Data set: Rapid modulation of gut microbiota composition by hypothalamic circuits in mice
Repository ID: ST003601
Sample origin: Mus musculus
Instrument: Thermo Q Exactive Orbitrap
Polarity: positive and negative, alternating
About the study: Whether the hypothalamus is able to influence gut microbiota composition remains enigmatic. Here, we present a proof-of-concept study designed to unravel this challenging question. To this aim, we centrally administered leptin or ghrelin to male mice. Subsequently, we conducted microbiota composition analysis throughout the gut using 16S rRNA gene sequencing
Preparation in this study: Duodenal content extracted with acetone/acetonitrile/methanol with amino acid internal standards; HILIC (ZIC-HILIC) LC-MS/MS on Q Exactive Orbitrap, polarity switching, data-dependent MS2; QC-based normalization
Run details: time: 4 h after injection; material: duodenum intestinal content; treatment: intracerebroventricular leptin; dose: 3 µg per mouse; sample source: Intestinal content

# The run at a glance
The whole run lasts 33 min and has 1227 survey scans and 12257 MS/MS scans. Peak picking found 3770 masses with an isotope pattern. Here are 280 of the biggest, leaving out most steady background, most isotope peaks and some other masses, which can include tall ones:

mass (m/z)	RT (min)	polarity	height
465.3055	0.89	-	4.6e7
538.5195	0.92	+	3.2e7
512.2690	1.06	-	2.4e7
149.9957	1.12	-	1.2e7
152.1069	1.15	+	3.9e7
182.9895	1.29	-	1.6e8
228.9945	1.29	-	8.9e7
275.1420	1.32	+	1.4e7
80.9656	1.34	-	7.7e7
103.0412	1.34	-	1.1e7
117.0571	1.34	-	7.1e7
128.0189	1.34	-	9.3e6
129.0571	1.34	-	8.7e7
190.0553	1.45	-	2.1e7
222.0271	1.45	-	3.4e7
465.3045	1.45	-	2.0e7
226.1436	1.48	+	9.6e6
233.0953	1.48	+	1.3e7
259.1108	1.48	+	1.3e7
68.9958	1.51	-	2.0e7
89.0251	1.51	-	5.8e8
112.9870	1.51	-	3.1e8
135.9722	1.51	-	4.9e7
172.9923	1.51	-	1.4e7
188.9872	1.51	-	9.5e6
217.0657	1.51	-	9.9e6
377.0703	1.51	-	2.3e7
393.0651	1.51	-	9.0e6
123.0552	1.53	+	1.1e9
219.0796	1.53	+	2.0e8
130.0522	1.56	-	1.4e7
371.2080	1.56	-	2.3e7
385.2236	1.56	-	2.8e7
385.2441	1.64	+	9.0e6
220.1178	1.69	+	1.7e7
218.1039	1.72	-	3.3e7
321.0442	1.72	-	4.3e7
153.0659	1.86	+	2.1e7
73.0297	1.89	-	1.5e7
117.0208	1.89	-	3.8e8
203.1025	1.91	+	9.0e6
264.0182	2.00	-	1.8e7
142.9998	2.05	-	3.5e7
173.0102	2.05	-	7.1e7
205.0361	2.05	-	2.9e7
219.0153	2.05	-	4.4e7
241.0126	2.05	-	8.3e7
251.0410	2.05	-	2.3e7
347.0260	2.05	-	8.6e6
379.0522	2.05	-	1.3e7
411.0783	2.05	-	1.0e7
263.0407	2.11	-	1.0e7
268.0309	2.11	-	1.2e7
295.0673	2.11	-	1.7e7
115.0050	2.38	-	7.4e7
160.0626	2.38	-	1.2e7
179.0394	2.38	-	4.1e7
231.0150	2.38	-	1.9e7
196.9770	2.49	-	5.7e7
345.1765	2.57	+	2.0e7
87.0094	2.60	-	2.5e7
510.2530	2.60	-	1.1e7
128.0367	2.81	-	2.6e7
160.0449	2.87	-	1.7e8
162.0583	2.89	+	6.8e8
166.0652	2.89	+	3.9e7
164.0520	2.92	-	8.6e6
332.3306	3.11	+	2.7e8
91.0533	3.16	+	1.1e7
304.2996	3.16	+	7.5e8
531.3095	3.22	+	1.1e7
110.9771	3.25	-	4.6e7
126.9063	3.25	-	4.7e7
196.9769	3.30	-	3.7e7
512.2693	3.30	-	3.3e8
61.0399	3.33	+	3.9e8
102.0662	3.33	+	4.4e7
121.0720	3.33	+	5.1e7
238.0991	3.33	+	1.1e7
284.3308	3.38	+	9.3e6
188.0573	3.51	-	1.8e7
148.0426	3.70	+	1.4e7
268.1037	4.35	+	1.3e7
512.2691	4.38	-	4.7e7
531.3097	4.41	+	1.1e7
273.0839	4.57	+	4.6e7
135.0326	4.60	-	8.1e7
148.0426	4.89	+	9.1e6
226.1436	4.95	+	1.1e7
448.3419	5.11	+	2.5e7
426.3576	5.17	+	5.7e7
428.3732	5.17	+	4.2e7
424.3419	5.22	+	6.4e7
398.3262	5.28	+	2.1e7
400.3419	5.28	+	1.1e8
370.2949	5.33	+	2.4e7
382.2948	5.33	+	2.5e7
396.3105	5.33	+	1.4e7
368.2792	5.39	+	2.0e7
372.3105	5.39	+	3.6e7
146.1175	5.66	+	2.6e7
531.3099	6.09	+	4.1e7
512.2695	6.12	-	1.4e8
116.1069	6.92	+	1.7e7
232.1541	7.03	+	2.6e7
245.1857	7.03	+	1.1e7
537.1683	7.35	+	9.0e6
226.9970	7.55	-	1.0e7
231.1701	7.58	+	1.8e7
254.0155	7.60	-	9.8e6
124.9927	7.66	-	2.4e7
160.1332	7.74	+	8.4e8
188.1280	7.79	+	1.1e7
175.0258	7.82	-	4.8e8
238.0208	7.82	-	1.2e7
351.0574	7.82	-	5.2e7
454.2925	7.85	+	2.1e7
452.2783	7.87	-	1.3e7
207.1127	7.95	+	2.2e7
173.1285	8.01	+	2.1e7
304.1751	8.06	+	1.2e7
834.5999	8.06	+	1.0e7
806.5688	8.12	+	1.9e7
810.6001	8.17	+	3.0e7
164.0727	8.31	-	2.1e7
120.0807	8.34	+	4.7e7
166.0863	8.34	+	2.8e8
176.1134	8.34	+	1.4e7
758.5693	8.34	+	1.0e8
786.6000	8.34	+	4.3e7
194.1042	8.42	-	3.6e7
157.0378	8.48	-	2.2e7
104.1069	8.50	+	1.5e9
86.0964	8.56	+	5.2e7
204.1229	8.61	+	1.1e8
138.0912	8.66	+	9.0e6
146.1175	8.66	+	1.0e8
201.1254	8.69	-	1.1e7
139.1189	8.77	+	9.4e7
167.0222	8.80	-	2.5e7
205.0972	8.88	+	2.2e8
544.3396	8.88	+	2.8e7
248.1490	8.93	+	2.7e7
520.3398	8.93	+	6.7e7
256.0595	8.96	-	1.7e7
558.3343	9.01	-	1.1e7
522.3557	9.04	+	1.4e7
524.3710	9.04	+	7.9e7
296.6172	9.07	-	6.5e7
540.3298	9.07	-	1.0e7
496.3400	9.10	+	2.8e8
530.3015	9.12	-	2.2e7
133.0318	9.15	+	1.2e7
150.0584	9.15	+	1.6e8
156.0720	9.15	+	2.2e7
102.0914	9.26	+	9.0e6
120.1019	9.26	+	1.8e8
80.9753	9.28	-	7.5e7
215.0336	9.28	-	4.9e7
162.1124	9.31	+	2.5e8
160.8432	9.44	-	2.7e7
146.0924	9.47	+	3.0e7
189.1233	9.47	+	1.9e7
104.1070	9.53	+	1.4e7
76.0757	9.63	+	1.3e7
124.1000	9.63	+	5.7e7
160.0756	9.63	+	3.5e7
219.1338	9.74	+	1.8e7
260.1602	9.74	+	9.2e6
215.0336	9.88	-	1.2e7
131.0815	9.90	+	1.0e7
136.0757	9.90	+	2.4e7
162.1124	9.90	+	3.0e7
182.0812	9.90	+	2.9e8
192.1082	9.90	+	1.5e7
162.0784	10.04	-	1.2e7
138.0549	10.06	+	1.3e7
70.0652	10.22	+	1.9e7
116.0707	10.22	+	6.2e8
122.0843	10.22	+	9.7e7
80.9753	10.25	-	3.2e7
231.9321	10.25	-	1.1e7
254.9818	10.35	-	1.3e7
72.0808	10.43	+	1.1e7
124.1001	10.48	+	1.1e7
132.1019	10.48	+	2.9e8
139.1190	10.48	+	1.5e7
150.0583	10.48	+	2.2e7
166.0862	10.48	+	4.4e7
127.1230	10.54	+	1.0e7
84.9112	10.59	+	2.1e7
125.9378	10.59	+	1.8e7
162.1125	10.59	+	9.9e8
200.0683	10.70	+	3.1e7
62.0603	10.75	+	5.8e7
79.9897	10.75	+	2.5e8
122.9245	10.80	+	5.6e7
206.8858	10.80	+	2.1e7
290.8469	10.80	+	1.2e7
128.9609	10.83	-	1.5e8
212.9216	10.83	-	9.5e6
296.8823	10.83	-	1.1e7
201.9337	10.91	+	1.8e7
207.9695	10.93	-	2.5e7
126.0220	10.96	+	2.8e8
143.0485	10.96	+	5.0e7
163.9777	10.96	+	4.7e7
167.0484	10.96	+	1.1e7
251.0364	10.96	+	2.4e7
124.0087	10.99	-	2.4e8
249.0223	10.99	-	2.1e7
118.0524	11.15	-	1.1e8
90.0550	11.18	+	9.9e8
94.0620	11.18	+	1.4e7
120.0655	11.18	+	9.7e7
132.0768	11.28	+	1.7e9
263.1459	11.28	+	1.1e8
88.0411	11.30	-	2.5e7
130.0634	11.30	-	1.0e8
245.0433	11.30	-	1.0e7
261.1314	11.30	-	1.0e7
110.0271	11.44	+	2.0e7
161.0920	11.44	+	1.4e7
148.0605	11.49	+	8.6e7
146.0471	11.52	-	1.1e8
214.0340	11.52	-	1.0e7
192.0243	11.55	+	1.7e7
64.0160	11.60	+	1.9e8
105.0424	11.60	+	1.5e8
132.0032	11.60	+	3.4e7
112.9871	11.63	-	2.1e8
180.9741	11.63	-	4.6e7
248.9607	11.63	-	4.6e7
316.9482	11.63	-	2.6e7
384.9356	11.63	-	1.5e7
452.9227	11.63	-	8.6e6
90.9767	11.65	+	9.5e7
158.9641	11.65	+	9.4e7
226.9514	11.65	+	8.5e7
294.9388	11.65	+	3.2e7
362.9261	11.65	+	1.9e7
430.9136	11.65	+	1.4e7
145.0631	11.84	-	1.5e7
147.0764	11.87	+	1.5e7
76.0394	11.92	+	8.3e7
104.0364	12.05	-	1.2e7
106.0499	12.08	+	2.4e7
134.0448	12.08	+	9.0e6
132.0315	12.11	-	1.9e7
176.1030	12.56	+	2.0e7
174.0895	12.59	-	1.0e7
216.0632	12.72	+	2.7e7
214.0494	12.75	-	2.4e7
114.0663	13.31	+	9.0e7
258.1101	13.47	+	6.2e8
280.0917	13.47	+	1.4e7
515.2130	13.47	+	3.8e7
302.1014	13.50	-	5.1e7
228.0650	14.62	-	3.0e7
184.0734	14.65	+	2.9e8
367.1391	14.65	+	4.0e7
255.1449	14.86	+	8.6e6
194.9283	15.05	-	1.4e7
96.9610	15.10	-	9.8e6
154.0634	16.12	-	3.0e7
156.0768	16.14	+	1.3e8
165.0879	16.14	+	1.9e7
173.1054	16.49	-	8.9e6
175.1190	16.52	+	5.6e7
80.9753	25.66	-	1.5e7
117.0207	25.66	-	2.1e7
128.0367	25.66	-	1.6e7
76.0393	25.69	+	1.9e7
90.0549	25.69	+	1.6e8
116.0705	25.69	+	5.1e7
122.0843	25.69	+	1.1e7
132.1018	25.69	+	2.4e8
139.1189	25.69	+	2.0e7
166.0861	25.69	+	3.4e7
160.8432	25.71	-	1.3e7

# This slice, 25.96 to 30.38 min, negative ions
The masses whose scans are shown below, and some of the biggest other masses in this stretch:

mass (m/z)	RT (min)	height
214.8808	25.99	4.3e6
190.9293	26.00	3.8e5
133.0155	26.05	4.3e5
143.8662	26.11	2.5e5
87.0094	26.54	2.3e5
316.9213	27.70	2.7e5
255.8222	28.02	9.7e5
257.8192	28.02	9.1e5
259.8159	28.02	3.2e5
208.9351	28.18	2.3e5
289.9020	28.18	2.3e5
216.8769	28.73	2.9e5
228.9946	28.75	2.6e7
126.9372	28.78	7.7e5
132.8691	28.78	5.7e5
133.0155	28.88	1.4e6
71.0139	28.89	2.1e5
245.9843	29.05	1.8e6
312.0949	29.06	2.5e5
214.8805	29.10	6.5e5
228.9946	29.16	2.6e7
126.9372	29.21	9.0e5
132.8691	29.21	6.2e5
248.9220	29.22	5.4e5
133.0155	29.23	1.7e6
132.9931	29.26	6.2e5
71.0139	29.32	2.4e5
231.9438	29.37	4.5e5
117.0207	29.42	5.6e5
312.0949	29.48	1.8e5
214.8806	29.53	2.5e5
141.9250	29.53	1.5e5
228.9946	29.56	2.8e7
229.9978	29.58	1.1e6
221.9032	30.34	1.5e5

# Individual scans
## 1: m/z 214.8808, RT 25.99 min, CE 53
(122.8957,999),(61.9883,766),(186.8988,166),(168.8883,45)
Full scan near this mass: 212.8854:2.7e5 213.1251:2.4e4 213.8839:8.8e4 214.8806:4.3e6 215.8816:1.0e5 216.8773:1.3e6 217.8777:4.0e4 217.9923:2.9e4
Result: Reads as inorganic or metal-containing ion. (p = 0.80)

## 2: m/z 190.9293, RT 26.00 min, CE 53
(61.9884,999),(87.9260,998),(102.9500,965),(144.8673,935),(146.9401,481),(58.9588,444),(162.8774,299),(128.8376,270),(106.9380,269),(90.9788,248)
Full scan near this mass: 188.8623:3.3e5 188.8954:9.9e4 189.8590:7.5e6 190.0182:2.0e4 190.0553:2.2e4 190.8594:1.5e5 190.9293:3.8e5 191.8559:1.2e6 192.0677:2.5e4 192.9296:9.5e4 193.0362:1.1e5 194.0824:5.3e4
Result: Reads as inorganic or metal-containing ion. (p = 0.80)

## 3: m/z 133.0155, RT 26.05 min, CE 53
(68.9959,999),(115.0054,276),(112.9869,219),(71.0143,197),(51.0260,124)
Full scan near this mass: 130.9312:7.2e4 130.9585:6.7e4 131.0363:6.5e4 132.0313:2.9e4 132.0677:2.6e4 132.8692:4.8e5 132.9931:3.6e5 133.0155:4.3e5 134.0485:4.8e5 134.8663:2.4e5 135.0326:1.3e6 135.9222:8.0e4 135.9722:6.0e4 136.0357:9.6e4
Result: Small ions: 71.0143 C3H3O2-. The spectrum may be mixed.

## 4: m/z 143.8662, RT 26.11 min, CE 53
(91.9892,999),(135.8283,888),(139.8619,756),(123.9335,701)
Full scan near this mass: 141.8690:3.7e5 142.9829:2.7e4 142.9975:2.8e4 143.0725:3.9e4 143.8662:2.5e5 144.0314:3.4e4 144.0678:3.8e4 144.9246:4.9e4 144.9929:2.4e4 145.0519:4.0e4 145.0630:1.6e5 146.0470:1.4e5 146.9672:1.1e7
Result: Reads as inorganic or metal-containing ion. (p = 0.65)

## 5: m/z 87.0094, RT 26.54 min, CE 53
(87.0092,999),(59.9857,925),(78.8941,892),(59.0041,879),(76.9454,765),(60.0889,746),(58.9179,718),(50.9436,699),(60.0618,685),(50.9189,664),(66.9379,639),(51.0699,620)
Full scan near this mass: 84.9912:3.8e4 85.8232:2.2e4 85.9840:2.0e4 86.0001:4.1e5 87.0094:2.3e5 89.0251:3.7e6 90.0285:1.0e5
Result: Reads as inorganic or metal-containing ion. (p = 0.65)

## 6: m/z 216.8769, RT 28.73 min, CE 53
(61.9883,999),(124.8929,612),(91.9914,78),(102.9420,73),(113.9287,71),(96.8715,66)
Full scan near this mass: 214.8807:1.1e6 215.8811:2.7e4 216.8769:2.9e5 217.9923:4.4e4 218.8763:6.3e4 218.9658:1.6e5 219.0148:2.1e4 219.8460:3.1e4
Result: Reads as inorganic or metal-containing ion. (p = 0.80)

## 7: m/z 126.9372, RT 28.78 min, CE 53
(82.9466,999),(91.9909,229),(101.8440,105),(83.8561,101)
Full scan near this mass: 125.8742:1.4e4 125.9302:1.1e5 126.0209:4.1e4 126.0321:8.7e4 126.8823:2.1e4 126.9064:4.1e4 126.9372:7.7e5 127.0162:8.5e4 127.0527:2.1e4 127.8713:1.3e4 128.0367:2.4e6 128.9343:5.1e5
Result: Reads as inorganic or metal-containing ion. A better scan would help confirm this. (p = 0.78)

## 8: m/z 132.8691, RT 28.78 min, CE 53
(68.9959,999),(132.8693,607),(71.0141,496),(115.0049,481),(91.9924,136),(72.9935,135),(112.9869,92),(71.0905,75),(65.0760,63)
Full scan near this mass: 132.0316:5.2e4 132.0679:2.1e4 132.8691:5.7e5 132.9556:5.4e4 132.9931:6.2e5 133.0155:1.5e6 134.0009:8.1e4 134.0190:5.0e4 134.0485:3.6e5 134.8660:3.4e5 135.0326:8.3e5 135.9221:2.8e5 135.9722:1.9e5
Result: No annotation. The spectrum may be mixed.

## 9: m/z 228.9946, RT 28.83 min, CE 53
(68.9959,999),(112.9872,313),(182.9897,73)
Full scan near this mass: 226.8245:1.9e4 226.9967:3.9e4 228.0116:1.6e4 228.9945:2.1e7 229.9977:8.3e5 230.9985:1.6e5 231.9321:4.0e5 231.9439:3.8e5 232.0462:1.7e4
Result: Ion formula probably C4H3F6O4-. (p = 0.84).
Peak formulas, by exact mass: 182.9897 C3HF6O2- (CH2O2 lost) | 68.9959 CF3-

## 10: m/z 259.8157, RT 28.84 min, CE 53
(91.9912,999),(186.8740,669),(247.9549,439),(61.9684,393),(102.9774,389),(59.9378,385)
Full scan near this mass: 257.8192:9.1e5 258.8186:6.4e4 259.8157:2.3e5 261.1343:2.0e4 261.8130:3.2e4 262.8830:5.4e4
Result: Reads as inorganic or metal-containing ion. (p = 0.65)

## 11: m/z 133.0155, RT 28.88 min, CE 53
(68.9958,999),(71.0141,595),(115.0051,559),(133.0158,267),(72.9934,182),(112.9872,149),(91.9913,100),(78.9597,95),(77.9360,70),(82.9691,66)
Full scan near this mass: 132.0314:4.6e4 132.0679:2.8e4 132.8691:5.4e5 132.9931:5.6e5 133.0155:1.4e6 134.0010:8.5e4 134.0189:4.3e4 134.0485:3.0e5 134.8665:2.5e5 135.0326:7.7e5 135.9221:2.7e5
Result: Ion formula probably C5HN4O-. A better scan would help confirm this. Much of the strong signal is not assigned to this ion.

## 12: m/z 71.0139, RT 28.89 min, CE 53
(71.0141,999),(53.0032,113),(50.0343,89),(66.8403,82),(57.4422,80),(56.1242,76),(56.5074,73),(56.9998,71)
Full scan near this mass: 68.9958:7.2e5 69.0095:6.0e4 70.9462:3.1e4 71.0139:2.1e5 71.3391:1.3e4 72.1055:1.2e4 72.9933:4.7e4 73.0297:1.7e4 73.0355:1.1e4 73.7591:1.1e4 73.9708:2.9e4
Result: Likely formula C3H4O2 ([M-H]-, ion C3H3O2-).

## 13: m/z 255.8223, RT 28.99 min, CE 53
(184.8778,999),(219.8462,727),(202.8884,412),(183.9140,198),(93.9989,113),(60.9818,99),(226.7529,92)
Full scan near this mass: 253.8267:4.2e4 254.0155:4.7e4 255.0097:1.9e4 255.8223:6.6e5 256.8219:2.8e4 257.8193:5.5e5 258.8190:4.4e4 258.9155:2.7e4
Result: Reads as inorganic or metal-containing ion. (p = 0.80)

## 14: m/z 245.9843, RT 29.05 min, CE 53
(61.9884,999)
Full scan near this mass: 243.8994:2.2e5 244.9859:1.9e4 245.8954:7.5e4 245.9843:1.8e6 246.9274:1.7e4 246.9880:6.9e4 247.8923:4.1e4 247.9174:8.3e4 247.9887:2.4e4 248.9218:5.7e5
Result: Tentative formulas, best first: C4H9NO7PS-, score 0.67.

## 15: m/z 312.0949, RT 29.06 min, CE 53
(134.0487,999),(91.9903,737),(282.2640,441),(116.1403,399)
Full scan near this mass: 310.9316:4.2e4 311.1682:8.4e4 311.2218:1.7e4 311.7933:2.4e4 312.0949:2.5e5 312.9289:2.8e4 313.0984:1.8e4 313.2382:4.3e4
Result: [M+HCOO]- of C10H13N5O4; a weak lead is Adenosine, Nc1ncnc2c1ncn2C1OC(CO)C(O)C1O or something close to it. (p = 0.52).
Candidates for C10H13N5O4 [M+HCOO]-, with the chance of each: Adenosine, Nc1ncnc2c1ncn2C1OC(CO)C(O)C1O 0.34 | not listed 0.66
Peak formulas, by exact mass: 134.0487 C7H6N2O-•

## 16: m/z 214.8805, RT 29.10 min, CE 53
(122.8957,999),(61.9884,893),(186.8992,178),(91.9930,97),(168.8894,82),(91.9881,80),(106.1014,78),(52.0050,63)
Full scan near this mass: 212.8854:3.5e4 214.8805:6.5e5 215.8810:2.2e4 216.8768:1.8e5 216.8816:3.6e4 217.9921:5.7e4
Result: Reads as inorganic or metal-containing ion. (p = 0.80)

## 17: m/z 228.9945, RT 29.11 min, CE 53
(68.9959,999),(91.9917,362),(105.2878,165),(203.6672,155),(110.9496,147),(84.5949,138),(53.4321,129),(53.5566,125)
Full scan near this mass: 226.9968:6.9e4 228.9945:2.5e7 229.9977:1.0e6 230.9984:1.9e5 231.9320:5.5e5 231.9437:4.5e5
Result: Ion formula C4H3F6O4-; adduct and structure open. (p = 0.97). Likely class: Organooxygen compounds. A better scan would help confirm this.
Peak formulas, by exact mass: 68.9959 CF3-

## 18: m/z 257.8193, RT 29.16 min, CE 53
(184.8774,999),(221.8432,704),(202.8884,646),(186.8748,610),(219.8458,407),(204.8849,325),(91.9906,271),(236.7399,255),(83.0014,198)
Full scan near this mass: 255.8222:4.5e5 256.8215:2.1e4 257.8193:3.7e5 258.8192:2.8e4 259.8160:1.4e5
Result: Reads as inorganic or metal-containing ion. (p = 0.80)

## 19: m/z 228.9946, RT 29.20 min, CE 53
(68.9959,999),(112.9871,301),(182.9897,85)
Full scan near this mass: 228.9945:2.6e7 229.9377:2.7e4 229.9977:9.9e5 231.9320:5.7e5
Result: Ion formula probably C4H3F6O4-. (p = 0.84).
Peak formulas, by exact mass: 182.9897 C3HF6O2- (CH2O2 lost) | 68.9959 CF3-

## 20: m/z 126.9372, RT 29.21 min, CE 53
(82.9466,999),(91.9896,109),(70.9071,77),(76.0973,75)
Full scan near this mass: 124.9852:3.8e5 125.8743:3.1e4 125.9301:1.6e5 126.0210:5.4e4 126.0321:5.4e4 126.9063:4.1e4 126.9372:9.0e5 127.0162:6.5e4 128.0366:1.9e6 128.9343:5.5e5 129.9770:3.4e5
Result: Reads as inorganic or metal-containing ion. (p = 0.65)

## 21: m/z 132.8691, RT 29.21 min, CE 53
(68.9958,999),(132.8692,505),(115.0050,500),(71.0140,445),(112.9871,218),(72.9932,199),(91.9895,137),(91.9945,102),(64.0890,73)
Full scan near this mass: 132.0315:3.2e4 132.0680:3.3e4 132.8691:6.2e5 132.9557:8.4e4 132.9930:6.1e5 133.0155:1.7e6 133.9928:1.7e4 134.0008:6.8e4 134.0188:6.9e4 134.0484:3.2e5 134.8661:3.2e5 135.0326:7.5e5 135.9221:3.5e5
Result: Unknown. The spectrum may be mixed.

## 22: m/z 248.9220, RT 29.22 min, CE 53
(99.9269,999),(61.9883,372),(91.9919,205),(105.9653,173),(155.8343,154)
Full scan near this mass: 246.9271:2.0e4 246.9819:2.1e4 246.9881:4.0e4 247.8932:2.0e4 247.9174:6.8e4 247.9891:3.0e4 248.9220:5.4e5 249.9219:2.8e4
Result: Reads as inorganic or metal-containing ion. (p = 0.65)

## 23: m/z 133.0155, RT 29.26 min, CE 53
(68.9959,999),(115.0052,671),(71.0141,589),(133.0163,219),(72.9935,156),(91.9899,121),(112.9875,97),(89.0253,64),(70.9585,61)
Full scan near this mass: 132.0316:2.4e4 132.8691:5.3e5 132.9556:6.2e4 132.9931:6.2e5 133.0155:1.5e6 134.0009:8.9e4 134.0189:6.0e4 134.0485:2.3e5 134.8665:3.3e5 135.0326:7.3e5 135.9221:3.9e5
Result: Ion formula probably C5HN4O-. A better scan would help confirm this. Much of the strong signal is not assigned to this ion.

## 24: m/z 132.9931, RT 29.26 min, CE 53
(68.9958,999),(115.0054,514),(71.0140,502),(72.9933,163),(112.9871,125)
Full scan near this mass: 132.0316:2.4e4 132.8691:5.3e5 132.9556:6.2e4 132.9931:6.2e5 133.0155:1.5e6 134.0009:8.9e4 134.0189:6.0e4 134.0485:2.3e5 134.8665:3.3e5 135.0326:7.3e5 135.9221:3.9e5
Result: Small ions: 71.0140 C3H3O2-. The spectrum may be mixed.

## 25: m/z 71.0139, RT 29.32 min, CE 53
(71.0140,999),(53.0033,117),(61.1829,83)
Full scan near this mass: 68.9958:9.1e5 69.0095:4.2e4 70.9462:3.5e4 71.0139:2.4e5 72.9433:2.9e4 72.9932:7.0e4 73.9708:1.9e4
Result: Likely formula C3H4O2 ([M-H]-, ion C3H3O2-). A better scan would help confirm this. (p = 0.76).
Candidates for C3H4O2 [M-H]-, with the chance of each: Acrylic acid, C=CC(=O)O 0.13 | 2-hydroxycyclopropan-1-one, O=C1CC1O 0.08 | 2-Hydroxyprop-2-enal, C=C(O)C=O 0.06 | Malondialdehyde, O=CCC=O 0.05 | 2-oxabicyclo[1.1.0]butan-1-ol, OC12CC1O2 0.04 | not listed 0.64
Peak formulas, by exact mass: 71.0140 C3H3O2- precursor | 53.0033 C3HO- (H2O lost)

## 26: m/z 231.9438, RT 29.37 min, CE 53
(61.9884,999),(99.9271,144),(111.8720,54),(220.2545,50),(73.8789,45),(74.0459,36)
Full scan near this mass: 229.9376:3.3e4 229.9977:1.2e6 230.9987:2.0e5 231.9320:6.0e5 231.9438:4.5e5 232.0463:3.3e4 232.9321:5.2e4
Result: Reads as inorganic or metal-containing ion. A better scan would help confirm this. (p = 0.78) The spectrum may be mixed.

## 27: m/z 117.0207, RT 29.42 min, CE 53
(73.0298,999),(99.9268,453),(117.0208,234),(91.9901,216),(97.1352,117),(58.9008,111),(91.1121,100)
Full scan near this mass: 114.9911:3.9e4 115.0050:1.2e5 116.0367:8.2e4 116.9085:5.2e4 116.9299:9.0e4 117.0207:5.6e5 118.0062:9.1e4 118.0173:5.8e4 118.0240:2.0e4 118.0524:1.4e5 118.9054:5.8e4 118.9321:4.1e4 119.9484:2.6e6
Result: Reads as inorganic or metal-containing ion. A better scan would help confirm this. (p = 0.78)

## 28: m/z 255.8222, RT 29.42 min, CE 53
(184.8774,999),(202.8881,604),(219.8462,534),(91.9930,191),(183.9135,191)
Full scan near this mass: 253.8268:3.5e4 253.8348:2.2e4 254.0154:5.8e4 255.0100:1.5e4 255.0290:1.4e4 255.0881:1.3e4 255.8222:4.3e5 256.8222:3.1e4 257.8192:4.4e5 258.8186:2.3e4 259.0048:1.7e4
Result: Reads as inorganic or metal-containing ion. (p = 0.80)

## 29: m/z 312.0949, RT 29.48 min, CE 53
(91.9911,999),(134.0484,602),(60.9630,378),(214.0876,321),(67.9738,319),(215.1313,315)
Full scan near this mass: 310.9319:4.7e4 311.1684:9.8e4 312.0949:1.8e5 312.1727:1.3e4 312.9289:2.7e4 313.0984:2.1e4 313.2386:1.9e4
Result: [M+HCOO]- of C10H13N5O4, probably Adenosine, Nc1ncnc2c1ncn2C1OC(CO)C(O)C1O. A better scan would help confirm this. (p = 0.73).
Candidates for C10H13N5O4 [M+HCOO]-, with the chance of each: Adenosine, Nc1ncnc2c1ncn2C1OC(CO)C(O)C1O 0.73 | not listed 0.27
Peak formulas, by exact mass: 134.0484 C7H6N2O-•

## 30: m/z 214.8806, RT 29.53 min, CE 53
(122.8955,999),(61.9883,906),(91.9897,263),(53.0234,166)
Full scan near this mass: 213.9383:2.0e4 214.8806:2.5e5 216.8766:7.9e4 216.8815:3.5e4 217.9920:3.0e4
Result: Reads as inorganic or metal-containing ion. A better scan would help confirm this. (p = 0.78)

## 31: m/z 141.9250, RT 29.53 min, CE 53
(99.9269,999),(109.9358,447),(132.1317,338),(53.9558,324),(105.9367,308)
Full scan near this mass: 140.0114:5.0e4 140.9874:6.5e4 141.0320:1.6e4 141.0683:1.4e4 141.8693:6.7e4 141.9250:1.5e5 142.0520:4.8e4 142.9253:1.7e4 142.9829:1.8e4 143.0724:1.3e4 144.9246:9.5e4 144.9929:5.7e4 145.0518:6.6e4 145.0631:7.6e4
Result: Reads as inorganic or metal-containing ion. (p = 0.65)

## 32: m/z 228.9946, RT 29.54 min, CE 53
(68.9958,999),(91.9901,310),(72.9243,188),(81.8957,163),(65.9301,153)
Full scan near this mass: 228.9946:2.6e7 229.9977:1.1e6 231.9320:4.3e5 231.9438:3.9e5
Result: Ion formula probably C4H3F6O4-. A better scan would help confirm this. (p = 0.80).
Peak formulas, by exact mass: 68.9958 CF3-

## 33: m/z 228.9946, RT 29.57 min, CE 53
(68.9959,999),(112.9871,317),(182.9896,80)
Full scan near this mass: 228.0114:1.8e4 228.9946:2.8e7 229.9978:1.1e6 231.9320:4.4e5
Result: Ion formula probably C4H3F6O4-. (p = 0.84).
Peak formulas, by exact mass: 182.9896 C3HF6O2- (CH2O2 lost) | 68.9959 CF3-

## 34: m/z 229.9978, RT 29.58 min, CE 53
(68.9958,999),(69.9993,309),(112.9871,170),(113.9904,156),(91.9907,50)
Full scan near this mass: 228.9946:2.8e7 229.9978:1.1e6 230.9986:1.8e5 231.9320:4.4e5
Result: Ion formula probably C4H3F6O4-. The selected precursor is its M+1 isotope peak. (p = 0.76)

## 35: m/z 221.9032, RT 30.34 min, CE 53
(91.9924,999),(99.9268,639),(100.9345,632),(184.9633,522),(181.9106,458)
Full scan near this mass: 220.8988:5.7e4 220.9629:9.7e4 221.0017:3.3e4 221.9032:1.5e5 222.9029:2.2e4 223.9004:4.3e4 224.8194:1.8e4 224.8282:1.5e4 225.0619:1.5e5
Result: Reads as inorganic or metal-containing ion. (p = 0.65)

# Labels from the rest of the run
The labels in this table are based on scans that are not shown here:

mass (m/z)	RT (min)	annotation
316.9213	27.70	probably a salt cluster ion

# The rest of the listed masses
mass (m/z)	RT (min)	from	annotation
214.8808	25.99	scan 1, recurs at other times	probably an inorganic or metal-containing ion (perhaps background, or a peak's tail)
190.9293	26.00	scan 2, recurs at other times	probably an inorganic or metal-containing ion (perhaps background, or a peak's tail)
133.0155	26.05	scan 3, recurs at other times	no label (perhaps background, or a peak's tail)
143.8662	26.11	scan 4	probably an inorganic or metal-containing ion
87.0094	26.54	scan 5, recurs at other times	probably an inorganic or metal-containing ion (perhaps background, or a peak's tail)
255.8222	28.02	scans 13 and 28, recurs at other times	probably an inorganic or metal-containing ion (perhaps background, or a peak's tail)
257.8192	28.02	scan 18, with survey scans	probably an isotope peak of 255.8222
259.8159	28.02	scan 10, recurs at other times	probably an inorganic or metal-containing ion (perhaps background, or a peak's tail)
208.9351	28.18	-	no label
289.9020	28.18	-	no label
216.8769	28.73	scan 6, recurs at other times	probably an inorganic or metal-containing ion (perhaps background, or a peak's tail)
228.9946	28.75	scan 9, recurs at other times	tentatively C4H3F6O4- (perhaps background, or a peak's tail)
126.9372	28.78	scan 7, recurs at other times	probably an inorganic or metal-containing ion (perhaps background, or a peak's tail)
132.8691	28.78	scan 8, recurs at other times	no label (perhaps background, or a peak's tail)
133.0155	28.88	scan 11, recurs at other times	tentatively C5HN4O- (the spectrum may be mixed) (perhaps background, or a peak's tail)
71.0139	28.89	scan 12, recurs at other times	probably C3H4O2 [M-H]- (perhaps background, or a peak's tail)
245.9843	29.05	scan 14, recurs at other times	no label (perhaps background, or a peak's tail)
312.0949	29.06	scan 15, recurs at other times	tentatively Adenosine or an isomer, C10H13N5O4 [M+HCOO]- (perhaps background, or a peak's tail)
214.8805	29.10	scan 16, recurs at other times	probably an inorganic or metal-containing ion (perhaps background, or a peak's tail)
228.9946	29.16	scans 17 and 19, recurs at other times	probably C4H3F6O4- (perhaps background, or a peak's tail)
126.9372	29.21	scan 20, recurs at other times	probably an inorganic or metal-containing ion (perhaps background, or a peak's tail)
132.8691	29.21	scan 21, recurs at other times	no label (perhaps background, or a peak's tail)
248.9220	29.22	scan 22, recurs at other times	probably an inorganic or metal-containing ion (perhaps background, or a peak's tail)
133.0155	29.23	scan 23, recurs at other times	tentatively C5HN4O- (the spectrum may be mixed) (perhaps background, or a peak's tail)
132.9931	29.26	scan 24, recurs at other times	no label (perhaps background, or a peak's tail)
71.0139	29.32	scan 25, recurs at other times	probably C3H4O2 [M-H]- (perhaps background, or a peak's tail)
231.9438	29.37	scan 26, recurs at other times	probably an inorganic or metal-containing ion (perhaps background, or a peak's tail)
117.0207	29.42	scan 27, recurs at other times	probably an inorganic or metal-containing ion (perhaps background, or a peak's tail)
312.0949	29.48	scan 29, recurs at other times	likely Adenosine, C10H13N5O4 [M+HCOO]- (perhaps background, or a peak's tail)
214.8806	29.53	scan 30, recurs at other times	probably an inorganic or metal-containing ion (perhaps background, or a peak's tail)
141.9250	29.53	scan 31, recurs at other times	probably an inorganic or metal-containing ion (perhaps background, or a peak's tail)
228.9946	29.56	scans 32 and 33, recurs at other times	tentatively C4H3F6O4- (perhaps background, or a peak's tail)
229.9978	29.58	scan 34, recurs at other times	perhaps an isotope peak of C4H3F6O4- (perhaps background, or a peak's tail)
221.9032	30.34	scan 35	probably an inorganic or metal-containing ion